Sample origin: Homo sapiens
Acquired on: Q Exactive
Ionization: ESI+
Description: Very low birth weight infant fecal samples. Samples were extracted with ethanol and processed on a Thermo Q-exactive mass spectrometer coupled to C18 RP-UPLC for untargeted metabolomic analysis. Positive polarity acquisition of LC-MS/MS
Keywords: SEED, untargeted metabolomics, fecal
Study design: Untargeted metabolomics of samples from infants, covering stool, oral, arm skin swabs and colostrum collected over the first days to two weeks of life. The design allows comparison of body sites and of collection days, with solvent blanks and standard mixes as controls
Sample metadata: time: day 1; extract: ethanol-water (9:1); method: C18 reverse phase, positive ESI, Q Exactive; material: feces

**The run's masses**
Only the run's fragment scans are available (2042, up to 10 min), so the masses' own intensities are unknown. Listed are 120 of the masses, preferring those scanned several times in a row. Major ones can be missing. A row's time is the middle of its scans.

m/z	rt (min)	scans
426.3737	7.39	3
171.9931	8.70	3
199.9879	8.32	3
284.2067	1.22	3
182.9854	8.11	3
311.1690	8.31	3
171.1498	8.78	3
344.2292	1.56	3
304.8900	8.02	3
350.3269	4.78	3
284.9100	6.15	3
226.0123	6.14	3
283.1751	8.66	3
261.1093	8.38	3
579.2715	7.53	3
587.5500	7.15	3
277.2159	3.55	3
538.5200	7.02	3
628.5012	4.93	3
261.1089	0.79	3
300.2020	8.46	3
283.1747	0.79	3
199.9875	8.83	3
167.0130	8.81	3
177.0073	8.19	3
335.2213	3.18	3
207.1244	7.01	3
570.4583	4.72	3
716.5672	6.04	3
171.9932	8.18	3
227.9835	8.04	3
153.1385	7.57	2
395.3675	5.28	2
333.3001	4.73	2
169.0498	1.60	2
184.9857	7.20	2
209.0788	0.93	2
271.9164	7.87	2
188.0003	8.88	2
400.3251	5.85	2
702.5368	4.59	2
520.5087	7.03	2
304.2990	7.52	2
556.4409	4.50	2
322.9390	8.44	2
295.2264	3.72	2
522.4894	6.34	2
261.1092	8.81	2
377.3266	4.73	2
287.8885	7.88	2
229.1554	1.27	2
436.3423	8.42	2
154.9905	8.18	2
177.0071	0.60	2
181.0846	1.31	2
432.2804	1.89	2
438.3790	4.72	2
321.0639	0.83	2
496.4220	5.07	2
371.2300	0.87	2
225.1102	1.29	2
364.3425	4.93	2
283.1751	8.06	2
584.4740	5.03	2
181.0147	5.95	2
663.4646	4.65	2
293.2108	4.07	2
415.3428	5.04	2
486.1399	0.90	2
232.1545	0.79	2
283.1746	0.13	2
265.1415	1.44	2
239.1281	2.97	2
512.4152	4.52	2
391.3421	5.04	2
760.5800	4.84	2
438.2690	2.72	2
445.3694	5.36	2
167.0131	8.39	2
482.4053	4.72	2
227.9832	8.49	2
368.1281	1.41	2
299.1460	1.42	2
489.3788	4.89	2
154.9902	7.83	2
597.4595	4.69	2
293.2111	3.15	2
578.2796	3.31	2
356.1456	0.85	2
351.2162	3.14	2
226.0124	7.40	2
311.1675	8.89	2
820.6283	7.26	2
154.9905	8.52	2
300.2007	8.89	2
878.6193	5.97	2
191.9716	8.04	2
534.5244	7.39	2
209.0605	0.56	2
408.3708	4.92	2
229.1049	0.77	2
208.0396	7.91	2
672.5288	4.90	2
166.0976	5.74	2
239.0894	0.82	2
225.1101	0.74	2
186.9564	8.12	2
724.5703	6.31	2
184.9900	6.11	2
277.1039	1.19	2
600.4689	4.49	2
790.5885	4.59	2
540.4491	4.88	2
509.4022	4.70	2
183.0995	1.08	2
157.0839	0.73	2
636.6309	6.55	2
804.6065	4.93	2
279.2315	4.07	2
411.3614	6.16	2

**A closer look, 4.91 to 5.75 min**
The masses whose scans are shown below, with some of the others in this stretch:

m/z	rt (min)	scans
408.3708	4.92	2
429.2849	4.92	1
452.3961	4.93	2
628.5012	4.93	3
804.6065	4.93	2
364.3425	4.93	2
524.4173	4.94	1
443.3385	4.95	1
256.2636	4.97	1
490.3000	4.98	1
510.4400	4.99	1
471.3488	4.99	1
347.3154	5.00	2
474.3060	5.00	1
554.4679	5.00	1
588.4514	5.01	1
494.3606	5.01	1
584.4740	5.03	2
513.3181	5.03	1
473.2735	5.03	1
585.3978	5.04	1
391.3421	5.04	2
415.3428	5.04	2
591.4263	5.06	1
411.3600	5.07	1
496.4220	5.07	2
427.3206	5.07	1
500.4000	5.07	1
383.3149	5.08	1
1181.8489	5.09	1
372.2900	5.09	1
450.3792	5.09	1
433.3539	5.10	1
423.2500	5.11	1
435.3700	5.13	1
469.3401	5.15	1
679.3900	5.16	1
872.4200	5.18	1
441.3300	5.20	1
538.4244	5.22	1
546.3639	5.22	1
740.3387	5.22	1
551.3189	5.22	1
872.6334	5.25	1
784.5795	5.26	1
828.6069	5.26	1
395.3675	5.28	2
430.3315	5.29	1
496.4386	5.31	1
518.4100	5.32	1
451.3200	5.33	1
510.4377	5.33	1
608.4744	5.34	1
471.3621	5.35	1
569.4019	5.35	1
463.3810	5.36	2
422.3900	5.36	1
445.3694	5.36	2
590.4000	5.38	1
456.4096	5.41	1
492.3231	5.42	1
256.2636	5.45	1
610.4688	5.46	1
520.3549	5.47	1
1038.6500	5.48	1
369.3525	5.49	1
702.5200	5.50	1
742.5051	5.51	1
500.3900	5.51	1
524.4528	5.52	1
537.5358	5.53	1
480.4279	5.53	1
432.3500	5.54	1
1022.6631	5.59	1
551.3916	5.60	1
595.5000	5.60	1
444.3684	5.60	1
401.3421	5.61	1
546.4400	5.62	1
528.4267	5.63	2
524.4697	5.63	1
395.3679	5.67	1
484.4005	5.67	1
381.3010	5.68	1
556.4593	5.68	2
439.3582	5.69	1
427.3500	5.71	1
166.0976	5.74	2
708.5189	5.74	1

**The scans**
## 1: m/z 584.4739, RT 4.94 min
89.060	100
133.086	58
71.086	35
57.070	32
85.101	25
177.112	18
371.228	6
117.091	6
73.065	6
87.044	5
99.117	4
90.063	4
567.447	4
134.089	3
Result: [M+NH4]+ of C30H62O9; a weak lead is CCCCCCCCCCCCCCOCCOCCOCCOCCOCCOCCOCCOCCO or something close to it. (p = 0.51).
Peak formulas, by exact mass: 57.070: C4H9+; 71.086: C5H11+; 73.065: C4H9O+; 85.101: C6H13+; 87.044: C4H7O2+; 89.060: C4H9O2+; 99.117: C7H15+; 117.091: C6H13O2+; 133.086: C6H13O3+; 177.112: C8H17O4+; 371.228: C16H35O9+

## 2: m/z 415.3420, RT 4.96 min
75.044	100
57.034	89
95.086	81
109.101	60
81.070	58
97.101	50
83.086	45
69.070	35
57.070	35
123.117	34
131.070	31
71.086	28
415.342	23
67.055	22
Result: C24H47O5+; most likely C24H46O5 as [M+H]+. No structure assigned. (p = 0.79). Class: Glycerolipids.
Peak formulas, by exact mass: 57.034: C3H5O+; 57.070: C4H9+; 67.055: C5H7+; 69.070: C5H9+; 71.086: C5H11+; 75.044: C3H7O2+; 81.070: C6H9+; 83.086: C6H11+; 95.086: C7H11+; 97.101: C7H13+; 109.101: C8H13+; 123.117: C9H15+; 131.070: C6H11O3+; 415.342: C24H47O5+ (precursor)
Chance of each structure for C24H48O6 [M+H-H2O]+: 3-(2,3-Dihydroxypropoxy)-2-hydroxypropyl stearate, CCCCCCCCCCCCCCCCCC(=O)OCC(O)COCC(O)CO (11%); [2-(2,3-dihydroxypropoxy)-3-hydroxypropyl] octadecanoate, CCCCCCCCCCCCCCCCCC(=O)OCC(CO)OCC(O)CO (3%); none of these (86%)

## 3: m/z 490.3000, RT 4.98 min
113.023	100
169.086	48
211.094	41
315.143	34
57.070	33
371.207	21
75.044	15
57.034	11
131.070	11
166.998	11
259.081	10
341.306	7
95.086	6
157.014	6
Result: C24H44NO9+; most likely C24H40O9 as [M+NH4]+. No structure assigned. A better scan would help confirm this. (p = 0.87).
Peak formulas, by exact mass: 57.034: C3H5O+; 57.070: C4H9+; 75.044: C3H7O2+; 95.086: C7H11+; 113.023: C5H5O3+; 131.070: C6H11O3+; 157.014: C6H5O5+; 169.086: C9H13O3+; 259.081: C11H15O7+; 315.143: C15H23O7+; 341.306: C21H41O3+; 371.207: C19H31O7+

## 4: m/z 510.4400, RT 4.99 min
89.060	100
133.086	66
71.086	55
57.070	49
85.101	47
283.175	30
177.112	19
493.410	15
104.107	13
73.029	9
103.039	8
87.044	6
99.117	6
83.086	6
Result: [M+NH4]+ of C27H56O7; a weak lead is CCCCCCCCCCCCCCCOCCOCCOCCOCCOCCOCCO or something close to it. A better scan would help confirm this. (p = 0.50).
Peak formulas, by exact mass: 57.070: C4H9+; 71.086: C5H11+; 73.029: C3H5O2+; 83.086: C6H11+; 85.101: C6H13+; 87.044: C4H7O2+; 99.117: C7H15+; 103.039: C4H7O3+; 283.175: C12H27O7+; 493.410: C27H57O7+ (loss of NH3)
Chance of each structure for C27H56O7 [M+NH4]+: CCCCCCCCCCCCCCCOCCOCCOCCOCCOCCOCCO (26%); CCCCCCCCCCCCOCCOCCOCCOCCOCCOCCOC(C)C (4%); none of these (70%)

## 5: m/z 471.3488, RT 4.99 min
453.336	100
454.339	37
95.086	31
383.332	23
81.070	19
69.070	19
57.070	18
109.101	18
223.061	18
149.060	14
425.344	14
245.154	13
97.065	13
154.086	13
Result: C30H47O4+; most likely C30H46O4 as [M+H]+. No structure assigned. (p = 0.80). Class: Prenol lipids. A better scan would help confirm this.
Peak formulas, by exact mass: 57.070: C4H9+; 69.070: C5H9+; 81.070: C6H9+; 95.086: C7H11+; 97.065: C6H9O+; 109.101: C8H13+; 149.060: C9H9O2+; 245.154: C16H21O2+; 383.332: C27H43O+ (loss of C3H4O3); 425.344: C29H45O2+ (loss of CH2O2); 453.336: C30H45O3+ (loss of H2O)

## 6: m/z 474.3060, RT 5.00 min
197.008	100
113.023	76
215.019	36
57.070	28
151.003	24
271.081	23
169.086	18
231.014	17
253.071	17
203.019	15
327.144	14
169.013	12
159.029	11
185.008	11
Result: Tentative composition C24H44NO8+. (p = 0.58).
Peak formulas, by exact mass: 57.070: C4H9+; 113.023: C5H5O3+; 159.029: C6H7O5+; 169.013: C7H5O5+; 169.086: C9H13O3+; 185.008: C7H5O6+; 197.008: C8H5O6+; 203.019: C7H7O7+; 215.019: C8H7O7+; 231.014: C8H7O8+; 253.071: C12H13O6+
Chance of each structure for C24H40O8 [M+NH4]+: CC(C)COC(=O)C1C(C(=O)OCC(C)C)C(C(=O)OCC(C)C)C1C(=O)OCC(C)C (23%); none of these (77%)

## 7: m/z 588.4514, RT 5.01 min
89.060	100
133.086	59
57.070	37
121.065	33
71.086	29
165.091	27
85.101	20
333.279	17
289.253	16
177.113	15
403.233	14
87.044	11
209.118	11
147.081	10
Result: [M+NH4]+ of C32H58O8; a weak lead is CCCCCCCCCCCCc1ccc(OCCOCCOCCOCCOCCOCCOCCO)cc1 or something close to it. (p = 0.52).
Peak formulas, by exact mass: 57.070: C4H9+; 71.086: C5H11+; 85.101: C6H13+; 87.044: C4H7O2+; 121.065: C8H9O+; 147.081: C10H11O+; 165.091: C10H13O2+; 209.118: C12H17O3+; 289.253: C20H33O+; 403.233: C20H35O8+
Chance of each structure for C32H58O8 [M+NH4]+: CCCCCCCCCCCCc1ccc(OCCOCCOCCOCCOCCOCCOCCO)cc1 (9%); CCCCCCCCCCC(C)c1ccc(OCCOCCOCCOCCOCCOCCOCCO)cc1 (in silico) (3%); none of these (88%)

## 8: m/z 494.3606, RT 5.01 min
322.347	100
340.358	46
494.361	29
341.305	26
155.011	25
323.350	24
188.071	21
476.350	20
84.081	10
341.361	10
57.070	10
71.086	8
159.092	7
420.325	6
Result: Tentative composition C30H49NNaO3+. Another ion of the same compound would help confirm this. (p = 0.68).
Peak formulas, by exact mass: 57.070: C4H9+; 71.086: C5H11+; 84.081: C5H10N+; 188.071: C11H10NO2+; 322.347: C22H44N+; 340.358: C22H46NO+; 341.305: C21H41O3+; 476.350: C30H47NNaO2+ (loss of H2O); 494.361: C30H49NNaO3+ (precursor)

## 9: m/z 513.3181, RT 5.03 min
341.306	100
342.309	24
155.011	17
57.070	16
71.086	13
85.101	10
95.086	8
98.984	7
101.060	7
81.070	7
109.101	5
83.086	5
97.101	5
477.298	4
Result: Probably LPG 18:0, C24H49O9P, as [M+H]+. (p = 0.71).
Peak formulas, by exact mass: 57.070: C4H9+; 71.086: C5H11+; 81.070: C6H9+; 83.086: C6H11+; 85.101: C6H13+; 95.086: C7H11+; 97.101: C7H13+; 98.984: H4O4P+; 101.060: C5H9O2+; 109.101: C8H13+; 155.011: C3H8O5P+; 341.306: C21H41O3+; 477.298: C24H46O7P+ (loss of 2 H2O)

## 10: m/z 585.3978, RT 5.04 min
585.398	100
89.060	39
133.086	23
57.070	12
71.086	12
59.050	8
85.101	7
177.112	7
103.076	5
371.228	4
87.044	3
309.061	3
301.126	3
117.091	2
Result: Tentative composition C30H58NaO9+. The call may need more than this one scan. (p = 0.67).
Peak formulas, by exact mass: 57.070: C4H9+; 59.050: C3H7O+; 71.086: C5H11+; 85.101: C6H13+; 87.044: C4H7O2+; 89.060: C4H9O2+; 103.076: C5H11O2+; 117.091: C6H13O2+; 133.086: C6H13O3+; 177.112: C8H17O4+; 301.126: C12H22NaO7+; 371.228: C16H35O9+; 585.398: C30H58NaO9+ (precursor)
Chance of each structure for C30H58O9 [M+Na]+: CCCCCCCCCCCCCCCCCC(=O)OCCOCCOCCOCCOCCOCC(=O)O (41%); none of these (59%)

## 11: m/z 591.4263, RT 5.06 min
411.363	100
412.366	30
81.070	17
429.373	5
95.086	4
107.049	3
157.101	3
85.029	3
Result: [M+H]+ of C35H58O7; a weak lead is CCC(CCC(C)C1CCC2C3C(=O)C=C4CC(OC5OC(CO)C(O)C(O)C5O)CCC4(C)C3CCC12C)C(C)C or something close to it. (p = 0.67). Class: Steroids and steroid derivatives.
Peak formulas, by exact mass: 81.070: C6H9+; 411.363: C29H47O+; 429.373: C29H49O2+

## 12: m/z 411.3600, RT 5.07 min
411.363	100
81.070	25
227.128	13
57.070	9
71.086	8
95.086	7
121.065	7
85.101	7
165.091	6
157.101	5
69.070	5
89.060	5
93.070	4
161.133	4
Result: Tentative composition C29H47O+. (p = 0.54).
Peak formulas, by exact mass: 57.070: C4H9+; 69.070: C5H9+; 71.086: C5H11+; 81.070: C6H9+; 85.101: C6H13+; 93.070: C7H9+; 95.086: C7H11+; 121.065: C8H9O+; 157.101: C12H13+; 161.133: C12H17+; 411.363: C29H47O+ (precursor)
Chance of each structure for C29H46O [M+H]+: Stigmasta-3,5-dien-7-one, CCC(CCC(C)C1CCC2C3C(=O)C=C4C=CCCC4(C)C3CCC12C)C(C)C (34%); CCC(CCC(C)C1CCC2C3=CC=C4CC(O)C=CC4(C)C3CCC21C)C(C)C (4%); none of these (62%)

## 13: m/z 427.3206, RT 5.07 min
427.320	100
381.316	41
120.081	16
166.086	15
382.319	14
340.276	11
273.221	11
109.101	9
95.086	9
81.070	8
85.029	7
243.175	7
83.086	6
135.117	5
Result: Neutral losses: CH2O2 to 381.316. Small ions: 135.117 C10H15+, 120.081 C8H10N+, 109.101 C8H13+, 95.086 C7H11+, 85.029 C4H5O2+, 83.086 C6H11+, 81.070 C6H9+. Often a marker: 120.081 (phenylalanine immonium); isomers are possible.

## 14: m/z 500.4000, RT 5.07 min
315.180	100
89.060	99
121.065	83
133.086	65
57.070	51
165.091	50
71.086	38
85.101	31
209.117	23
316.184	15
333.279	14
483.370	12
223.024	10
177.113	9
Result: Small ions: 89.060 C4H9O2+, 85.101 C6H13+, 71.086 C5H11+, 57.070 C4H9+. Often a marker: 89.060 (polyethylene glycol unit); isomers are possible.

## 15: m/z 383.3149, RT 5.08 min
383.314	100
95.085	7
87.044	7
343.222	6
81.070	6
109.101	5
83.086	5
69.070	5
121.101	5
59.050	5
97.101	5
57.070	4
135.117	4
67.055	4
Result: Small ions: 135.117 C10H15+, 121.101 C9H13+, 109.101 C8H13+, 97.101 C7H13+, 95.085 C7H11+, 87.044 C4H7O2+, 83.086 C6H11+, 81.070 C6H9+, 69.070 C5H9+, 67.055 C5H7+, 59.050 C3H7O+, 57.070 C4H9+.

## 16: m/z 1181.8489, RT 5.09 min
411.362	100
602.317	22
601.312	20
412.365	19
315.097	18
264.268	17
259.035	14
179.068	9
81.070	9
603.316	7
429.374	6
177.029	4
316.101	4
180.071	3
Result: Comes out with scan 11, and the two masses fit one molecule, C35H58O7, as [M+H]+ there and [2M+H]+ here. The ion is then C70H117O14+.

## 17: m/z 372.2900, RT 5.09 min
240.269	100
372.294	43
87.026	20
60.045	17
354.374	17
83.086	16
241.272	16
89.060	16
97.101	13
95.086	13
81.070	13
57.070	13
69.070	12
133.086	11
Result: Tentatively the lipid NAE 22:6 (C24H37NO2, [M+H]+). The call may need more than this one scan. (p = 0.52).
Peak formulas, by exact mass: 57.070: C4H9+; 60.045: C2H6NO+; 69.070: C5H9+; 81.070: C6H9+; 83.086: C6H11+; 95.086: C7H11+; 97.101: C7H13+; 240.269: C16H34N+; 372.294: C24H38NO2+ (precursor)

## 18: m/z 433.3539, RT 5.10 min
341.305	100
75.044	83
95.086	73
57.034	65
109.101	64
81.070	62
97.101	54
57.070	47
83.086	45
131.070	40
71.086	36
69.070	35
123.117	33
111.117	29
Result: [M+H]+ of C24H48O6; a weak lead is 3-(2,3-Dihydroxypropoxy)-2-hydroxypropyl stearate, CCCCCCCCCCCCCCCCCC(=O)OCC(O)COCC(O)CO or something close to it. (p = 0.57). Class: Glycerolipids.
Peak formulas, by exact mass: 57.034: C3H5O+; 57.070: C4H9+; 69.070: C5H9+; 71.086: C5H11+; 75.044: C3H7O2+; 81.070: C6H9+; 83.086: C6H11+; 95.086: C7H11+; 97.101: C7H13+; 109.101: C8H13+; 111.117: C8H15+; 123.117: C9H15+; 131.070: C6H11O3+; 341.305: C21H41O3+ (loss of C3H8O3)

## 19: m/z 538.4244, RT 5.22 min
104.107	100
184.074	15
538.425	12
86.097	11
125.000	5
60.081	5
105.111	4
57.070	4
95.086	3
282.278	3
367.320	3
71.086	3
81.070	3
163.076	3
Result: The ion is C28H61NO6P+. (p = 1.00). Class: Glycerophospholipids.
Peak formulas, by exact mass: 60.081: C3H10N+; 86.097: C5H12N+; 104.107: C5H14NO+; 125.000: C2H6O4P+; 184.074: C5H15NO4P+; 538.425: C28H61NO6P+ (precursor)

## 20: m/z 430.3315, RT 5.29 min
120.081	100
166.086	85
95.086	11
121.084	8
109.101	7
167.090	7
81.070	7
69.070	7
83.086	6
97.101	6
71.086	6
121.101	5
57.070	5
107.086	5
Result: C27H44NO3+; most likely C27H43NO3 as [M+H]+. No structure assigned. (p = 0.94).
Peak formulas, by exact mass: 57.070: C4H9+; 69.070: C5H9+; 71.086: C5H11+; 81.070: C6H9+; 83.086: C6H11+; 95.086: C7H11+; 97.101: C7H13+; 107.086: C8H11+; 109.101: C8H13+; 120.081: C8H10N+; 121.101: C9H13+; 166.086: C9H12NO2+

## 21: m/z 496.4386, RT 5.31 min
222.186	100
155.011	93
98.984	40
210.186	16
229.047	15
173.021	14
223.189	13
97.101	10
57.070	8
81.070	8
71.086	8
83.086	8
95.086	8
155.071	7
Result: Small ions: 97.101 C7H13+, 95.086 C7H11+, 83.086 C6H11+, 81.070 C6H9+, 71.086 C5H11+, 57.070 C4H9+.

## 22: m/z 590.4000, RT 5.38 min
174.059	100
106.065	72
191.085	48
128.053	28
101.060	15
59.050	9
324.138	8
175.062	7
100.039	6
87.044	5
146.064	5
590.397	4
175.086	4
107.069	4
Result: C33H56N3O4S+; most likely C33H55N3O4S as [M+H]+. No structure assigned. (p = 0.91). Class: Carboxylic acids and derivatives.
Peak formulas, by exact mass: 59.050: C3H7O+; 87.044: C4H7O2+; 100.039: C4H6NO2+; 101.060: C5H9O2+; 106.065: C7H8N+; 128.053: C6H10NS+; 146.064: C6H12NOS+; 174.059: C7H12NO2S+; 175.086: C10H11N2O+; 590.397: C33H56N3O4S+ (precursor)
Chance of each structure for C33H55N3O4S [M+H]+: CCCCCCCCCCCCCCCCCC(=O)NC(C(=O)NCC1NC(C(=O)O)C(C)(C)S1)c1ccccc1 (in silico) (22%); none of these (78%)

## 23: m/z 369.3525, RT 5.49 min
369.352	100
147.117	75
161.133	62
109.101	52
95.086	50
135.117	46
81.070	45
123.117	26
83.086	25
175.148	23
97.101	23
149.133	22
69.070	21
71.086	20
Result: The ion is C27H45+. (p = 1.00). Class: Steroids and steroid derivatives.
Peak formulas, by exact mass: 69.070: C5H9+; 71.086: C5H11+; 81.070: C6H9+; 83.086: C6H11+; 95.086: C7H11+; 97.101: C7H13+; 109.101: C8H13+; 123.117: C9H15+; 135.117: C10H15+; 147.117: C11H15+; 149.133: C11H17+; 161.133: C12H17+; 175.148: C13H19+; 369.352: C27H45+ (precursor)

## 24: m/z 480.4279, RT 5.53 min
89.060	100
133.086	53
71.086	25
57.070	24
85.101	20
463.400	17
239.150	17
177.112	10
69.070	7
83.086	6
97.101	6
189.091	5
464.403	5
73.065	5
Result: C26H58NO6+; most likely C26H54O6 as [M+NH4]+. No structure assigned. (p = 0.99). Class: Organooxygen compounds.
Peak formulas, by exact mass: 57.070: C4H9+; 69.070: C5H9+; 71.086: C5H11+; 73.065: C4H9O+; 83.086: C6H11+; 85.101: C6H13+; 97.101: C7H13+; 239.150: C10H23O6+; 463.400: C26H55O6+ (loss of NH3)
Chance of each structure for C26H54O6 [M+NH4]+: 2-[2-[2-[2-(2-hexadecoxyethoxy)ethoxy]ethoxy]ethoxy]ethanol, CCCCCCCCCCCCCCCCOCCOCCOCCOCCOCCO (48%); none of these (52%)

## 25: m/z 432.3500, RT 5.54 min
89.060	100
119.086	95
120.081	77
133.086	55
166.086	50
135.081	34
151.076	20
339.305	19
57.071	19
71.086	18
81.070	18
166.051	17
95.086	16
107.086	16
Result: Tentative composition C27H46NO3+. (p = 0.53).
Peak formulas, by exact mass: 57.071: C4H9+; 71.086: C5H11+; 81.070: C6H9+; 95.086: C7H11+; 107.086: C8H11+; 119.086: C9H11+; 120.081: C8H10N+; 135.081: C9H11O+; 151.076: C9H11O2+; 166.051: C8H8NO3+; 166.086: C9H12NO2+; 339.305: C25H39+ (loss of C2H7NO3)

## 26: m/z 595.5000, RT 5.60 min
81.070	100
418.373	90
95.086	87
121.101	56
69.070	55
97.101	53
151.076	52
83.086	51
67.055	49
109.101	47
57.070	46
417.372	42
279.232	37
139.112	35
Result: Small ions: 121.101 C9H13+, 109.101 C8H13+, 97.101 C7H13+, 95.086 C7H11+, 83.086 C6H11+, 81.070 C6H9+, 69.070 C5H9+, 67.055 C5H7+, 57.070 C4H9+.

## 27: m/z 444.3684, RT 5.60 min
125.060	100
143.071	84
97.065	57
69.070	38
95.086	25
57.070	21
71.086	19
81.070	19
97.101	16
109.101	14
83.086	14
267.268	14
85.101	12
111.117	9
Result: C25H50NO5+; most likely C25H46O5 as [M+NH4]+. No structure assigned. (p = 0.97).
Peak formulas, by exact mass: 57.070: C4H9+; 69.070: C5H9+; 71.086: C5H11+; 81.070: C6H9+; 83.086: C6H11+; 85.101: C6H13+; 95.086: C7H11+; 97.065: C6H9O+; 97.101: C7H13+; 109.101: C8H13+; 111.117: C8H15+; 125.060: C7H9O2+; 143.071: C7H11O3+; 267.268: C18H35O+

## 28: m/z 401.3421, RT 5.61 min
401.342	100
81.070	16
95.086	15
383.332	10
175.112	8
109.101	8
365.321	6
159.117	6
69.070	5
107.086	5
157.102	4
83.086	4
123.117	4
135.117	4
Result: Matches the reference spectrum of 7-Oxocholesterol. Formula C27H44O2, ion [M+H]+, structure C12(C)CCC(O)CC1=CC(=O)C1C2CCC2(C)C(C(C)CCCC(C)C)CCC12. Isomers are not excluded.
Peak formulas, by exact mass: 69.070: C5H9+; 81.070: C6H9+; 83.086: C6H11+; 95.086: C7H11+; 107.086: C8H11+; 109.101: C8H13+; 123.117: C9H15+; 135.117: C10H15+; 157.102: C12H13+; 159.117: C12H15+; 175.112: C12H15O+; 365.321: C27H41+ (loss of 2 H2O); 383.332: C27H43O+ (loss of H2O); 401.342: C27H45O2+ (precursor)

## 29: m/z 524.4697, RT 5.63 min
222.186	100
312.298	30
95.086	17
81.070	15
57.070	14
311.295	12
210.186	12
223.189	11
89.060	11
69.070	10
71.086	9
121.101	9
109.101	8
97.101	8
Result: Small ions: 121.101 C9H13+, 109.101 C8H13+, 97.101 C7H13+, 95.086 C7H11+, 89.060 C4H9O2+, 81.070 C6H9+, 71.086 C5H11+, 69.070 C5H9+, 57.070 C4H9+.

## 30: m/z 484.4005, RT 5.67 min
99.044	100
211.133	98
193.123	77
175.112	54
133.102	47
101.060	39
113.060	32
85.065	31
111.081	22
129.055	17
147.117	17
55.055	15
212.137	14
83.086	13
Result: C28H54NO5+; most likely C28H50O5 as [M+NH4]+. No structure assigned. (p = 0.96).
Peak formulas, by exact mass: 55.055: C4H7+; 83.086: C6H11+; 85.065: C5H9O+; 99.044: C5H7O2+; 101.060: C5H9O2+; 111.081: C7H11O+; 113.060: C6H9O2+; 129.055: C6H9O3+; 133.102: C10H13+; 147.117: C11H15+; 175.112: C12H15O+; 193.123: C12H17O2+; 211.133: C12H19O3+

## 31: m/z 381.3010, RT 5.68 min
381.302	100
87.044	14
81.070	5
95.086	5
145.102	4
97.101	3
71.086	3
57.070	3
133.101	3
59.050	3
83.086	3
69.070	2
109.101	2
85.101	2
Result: Tentative composition C23H41O4+. (p = 0.79).
Peak formulas, by exact mass: 57.070: C4H9+; 59.050: C3H7O+; 69.070: C5H9+; 71.086: C5H11+; 81.070: C6H9+; 83.086: C6H11+; 85.101: C6H13+; 87.044: C4H7O2+; 95.086: C7H11+; 97.101: C7H13+; 109.101: C8H13+; 133.101: C10H13+; 145.102: C11H13+; 381.302: C23H41O4+ (precursor)

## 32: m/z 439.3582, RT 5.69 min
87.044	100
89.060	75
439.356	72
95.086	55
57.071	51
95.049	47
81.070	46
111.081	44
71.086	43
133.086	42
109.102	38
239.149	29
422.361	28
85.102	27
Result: The ion is C30H47O2+. (p = 1.00).
Peak formulas, by exact mass: 57.071: C4H9+; 71.086: C5H11+; 81.070: C6H9+; 85.102: C6H13+; 87.044: C4H7O2+; 95.049: C6H7O+; 95.086: C7H11+; 109.102: C8H13+; 111.081: C7H11O+; 439.356: C30H47O2+ (precursor)

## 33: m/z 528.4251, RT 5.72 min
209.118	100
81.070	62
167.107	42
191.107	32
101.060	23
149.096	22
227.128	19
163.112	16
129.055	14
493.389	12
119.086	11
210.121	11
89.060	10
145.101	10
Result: C30H58NO6+; most likely C30H54O6 as [M+NH4]+. No structure assigned. (p = 0.96).
Peak formulas, by exact mass: 81.070: C6H9+; 101.060: C5H9O2+; 119.086: C9H11+; 129.055: C6H9O3+; 145.101: C11H13+; 149.096: C10H13O+; 163.112: C11H15O+; 167.107: C10H15O2+; 191.107: C12H15O2+; 209.118: C12H17O3+; 227.128: C12H19O4+; 493.389: C30H53O5+ (loss of H2O + NH3)

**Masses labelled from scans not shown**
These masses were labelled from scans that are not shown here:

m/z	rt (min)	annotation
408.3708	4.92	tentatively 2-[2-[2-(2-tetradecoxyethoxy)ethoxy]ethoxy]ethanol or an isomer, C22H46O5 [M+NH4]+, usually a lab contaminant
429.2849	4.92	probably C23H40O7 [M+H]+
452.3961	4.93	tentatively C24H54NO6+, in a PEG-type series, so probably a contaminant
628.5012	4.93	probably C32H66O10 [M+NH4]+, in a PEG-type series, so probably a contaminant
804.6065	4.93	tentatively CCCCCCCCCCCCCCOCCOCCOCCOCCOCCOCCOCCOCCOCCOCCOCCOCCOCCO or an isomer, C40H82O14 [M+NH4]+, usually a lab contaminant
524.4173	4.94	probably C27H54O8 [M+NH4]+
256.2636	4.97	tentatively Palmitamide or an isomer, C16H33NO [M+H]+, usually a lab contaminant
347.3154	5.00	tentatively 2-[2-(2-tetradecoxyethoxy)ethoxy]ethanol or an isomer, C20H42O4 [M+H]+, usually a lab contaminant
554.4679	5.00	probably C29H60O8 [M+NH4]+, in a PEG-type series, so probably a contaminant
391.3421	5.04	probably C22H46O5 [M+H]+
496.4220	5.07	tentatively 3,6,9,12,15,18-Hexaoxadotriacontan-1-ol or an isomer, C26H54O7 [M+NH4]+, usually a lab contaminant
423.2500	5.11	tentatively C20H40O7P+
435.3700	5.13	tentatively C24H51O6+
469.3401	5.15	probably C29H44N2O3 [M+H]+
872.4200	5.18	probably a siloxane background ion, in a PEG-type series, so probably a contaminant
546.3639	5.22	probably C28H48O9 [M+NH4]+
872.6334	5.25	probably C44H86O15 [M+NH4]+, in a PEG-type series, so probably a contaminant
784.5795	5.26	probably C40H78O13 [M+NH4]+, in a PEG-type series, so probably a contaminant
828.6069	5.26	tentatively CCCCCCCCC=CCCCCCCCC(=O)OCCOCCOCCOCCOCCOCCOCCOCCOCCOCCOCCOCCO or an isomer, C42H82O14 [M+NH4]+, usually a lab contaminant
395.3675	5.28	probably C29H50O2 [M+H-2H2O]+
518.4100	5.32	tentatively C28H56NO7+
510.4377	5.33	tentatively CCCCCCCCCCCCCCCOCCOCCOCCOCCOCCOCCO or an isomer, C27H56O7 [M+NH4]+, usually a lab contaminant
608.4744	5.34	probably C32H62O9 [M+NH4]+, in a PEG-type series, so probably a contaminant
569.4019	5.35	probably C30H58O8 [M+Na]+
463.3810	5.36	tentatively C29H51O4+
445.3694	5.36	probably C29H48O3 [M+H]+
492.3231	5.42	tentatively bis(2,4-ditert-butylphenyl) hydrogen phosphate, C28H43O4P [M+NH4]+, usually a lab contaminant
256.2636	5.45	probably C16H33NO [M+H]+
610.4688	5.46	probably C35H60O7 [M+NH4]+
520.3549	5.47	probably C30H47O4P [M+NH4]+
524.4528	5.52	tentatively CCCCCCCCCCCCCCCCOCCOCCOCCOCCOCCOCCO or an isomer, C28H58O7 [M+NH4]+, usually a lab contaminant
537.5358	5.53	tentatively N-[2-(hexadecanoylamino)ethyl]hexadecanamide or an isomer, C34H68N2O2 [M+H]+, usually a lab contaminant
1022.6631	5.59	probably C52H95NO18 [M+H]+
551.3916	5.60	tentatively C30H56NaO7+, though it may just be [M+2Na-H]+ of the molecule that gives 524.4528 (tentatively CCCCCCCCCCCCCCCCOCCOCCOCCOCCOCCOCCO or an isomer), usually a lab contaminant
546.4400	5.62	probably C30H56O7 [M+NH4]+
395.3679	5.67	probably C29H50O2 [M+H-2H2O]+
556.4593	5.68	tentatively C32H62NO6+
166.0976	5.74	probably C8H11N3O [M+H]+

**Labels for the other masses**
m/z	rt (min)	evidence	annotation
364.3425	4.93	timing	probably [M+NH4]+ of the molecule that gives 347.3154 (tentatively 2-[2-(2-tetradecoxyethoxy)ethoxy]ethanol or an isomer), usually a lab contaminant
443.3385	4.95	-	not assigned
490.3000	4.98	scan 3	probably C24H40O9 [M+NH4]+
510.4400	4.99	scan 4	tentatively CCCCCCCCCCCCCCCOCCOCCOCCOCCOCCOCCO or an isomer, C27H56O7 [M+NH4]+, usually a lab contaminant
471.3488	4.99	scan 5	probably C30H46O4 [M+H]+
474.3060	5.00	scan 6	tentatively C24H44NO8+
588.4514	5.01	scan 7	tentatively CCCCCCCCCCCCc1ccc(OCCOCCOCCOCCOCCOCCOCCO)cc1 or an isomer, C32H58O8 [M+NH4]+, usually a lab contaminant
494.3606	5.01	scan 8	tentatively C30H49NNaO3+
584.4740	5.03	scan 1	tentatively CCCCCCCCCCCCCCOCCOCCOCCOCCOCCOCCOCCOCCO or an isomer, C30H62O9 [M+NH4]+, usually a lab contaminant
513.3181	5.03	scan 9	likely LPG 18:0, C24H49O9P [M+H]+
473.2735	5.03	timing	probably [M+H]+ of the molecule that gives 490.3000 (C24H40O9)
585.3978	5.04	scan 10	tentatively C30H58NaO9+
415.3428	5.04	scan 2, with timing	probably [M+H-H2O]+ of the molecule that gives 433.3539 (C24H48O6), usually a lab contaminant
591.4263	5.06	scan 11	tentatively CCC(CCC(C)C1CCC2C3C(=O)C=C4CC(OC5OC(CO)C(O)C(O)C5O)CCC4(C)C3CCC12C)C(C)C or an isomer, C35H58O7 [M+H]+
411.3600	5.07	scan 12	tentatively C29H47O+
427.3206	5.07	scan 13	not assigned
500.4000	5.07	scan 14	not assigned
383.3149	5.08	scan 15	not assigned
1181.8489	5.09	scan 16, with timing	probably [2M+H]+ of the molecule that gives 591.4263 (C35H58O7)
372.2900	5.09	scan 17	tentatively NAE 22:6, C24H37NO2 [M+H]+
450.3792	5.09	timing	probably [M+NH4]+ of the molecule that gives 433.3539 (C24H48O6), usually a lab contaminant
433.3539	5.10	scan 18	tentatively 3-(2,3-Dihydroxypropoxy)-2-hydroxypropyl stearate or an isomer, C24H48O6 [M+H]+, usually a lab contaminant
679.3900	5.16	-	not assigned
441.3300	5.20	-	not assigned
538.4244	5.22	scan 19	C28H61NO6P+
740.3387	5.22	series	likely a PEG-type polymer or detergent, one of a series with steps of C2H4O
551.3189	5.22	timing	probably [M+Na]+ of the molecule that gives 546.3639 (C28H48O9)
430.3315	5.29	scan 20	probably C27H43NO3 [M+H]+
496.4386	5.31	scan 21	not assigned
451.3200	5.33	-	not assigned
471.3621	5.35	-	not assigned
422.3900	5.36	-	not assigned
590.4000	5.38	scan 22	probably C33H55N3O4S [M+H]+
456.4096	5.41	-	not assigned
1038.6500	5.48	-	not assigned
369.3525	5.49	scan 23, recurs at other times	C27H45+ (perhaps background, or a peak's tail)
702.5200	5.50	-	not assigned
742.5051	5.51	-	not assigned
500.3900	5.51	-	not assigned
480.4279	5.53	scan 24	probably C26H54O6 [M+NH4]+
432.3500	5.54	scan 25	tentatively C27H46NO3+
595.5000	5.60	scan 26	not assigned
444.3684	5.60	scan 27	probably C25H46O5 [M+NH4]+
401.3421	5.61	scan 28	putatively 7-Oxocholesterol, C27H44O2 [M+H]+
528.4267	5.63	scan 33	probably C30H54O6 [M+NH4]+
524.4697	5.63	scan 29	not assigned
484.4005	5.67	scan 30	probably C28H50O5 [M+NH4]+
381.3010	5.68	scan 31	tentatively C23H41O4+
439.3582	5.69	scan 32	C30H47O2+
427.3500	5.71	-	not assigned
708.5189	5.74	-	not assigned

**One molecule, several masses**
- At 4.98 min, 2 masses probably come from one molecule, C24H40O9: 490.3000 [M+NH4]+ and 473.2735 [M+H]+.
- At 5.00 min, 2 masses probably come from one molecule, tentatively 2-[2-(2-tetradecoxyethoxy)ethoxy]ethanol or an isomer (C20H42O4), usually a lab contaminant: 347.3154 [M+H]+ and 364.3425 [M+NH4]+.
- At 5.06 min, 2 masses probably come from one molecule, tentatively CCC(CCC(C)C1CCC2C3C(=O)C=C4CC(OC5OC(CO)C(O)C(O)C5O)CCC4(C)C3CCC12C)C(C)C or an isomer (C35H58O7): 591.4263 [M+H]+ and 1181.8489 [2M+H]+.
- At 5.10 min, 3 masses probably come from one molecule, tentatively 3-(2,3-Dihydroxypropoxy)-2-hydroxypropyl stearate or an isomer (C24H48O6), usually a lab contaminant: 433.3539 [M+H]+, 450.3792 [M+NH4]+ and 415.3428 [M+H-H2O]+.
- At 5.22 min, 2 masses probably come from one molecule, C28H48O9: 546.3639 [M+NH4]+ and 551.3189 [M+Na]+.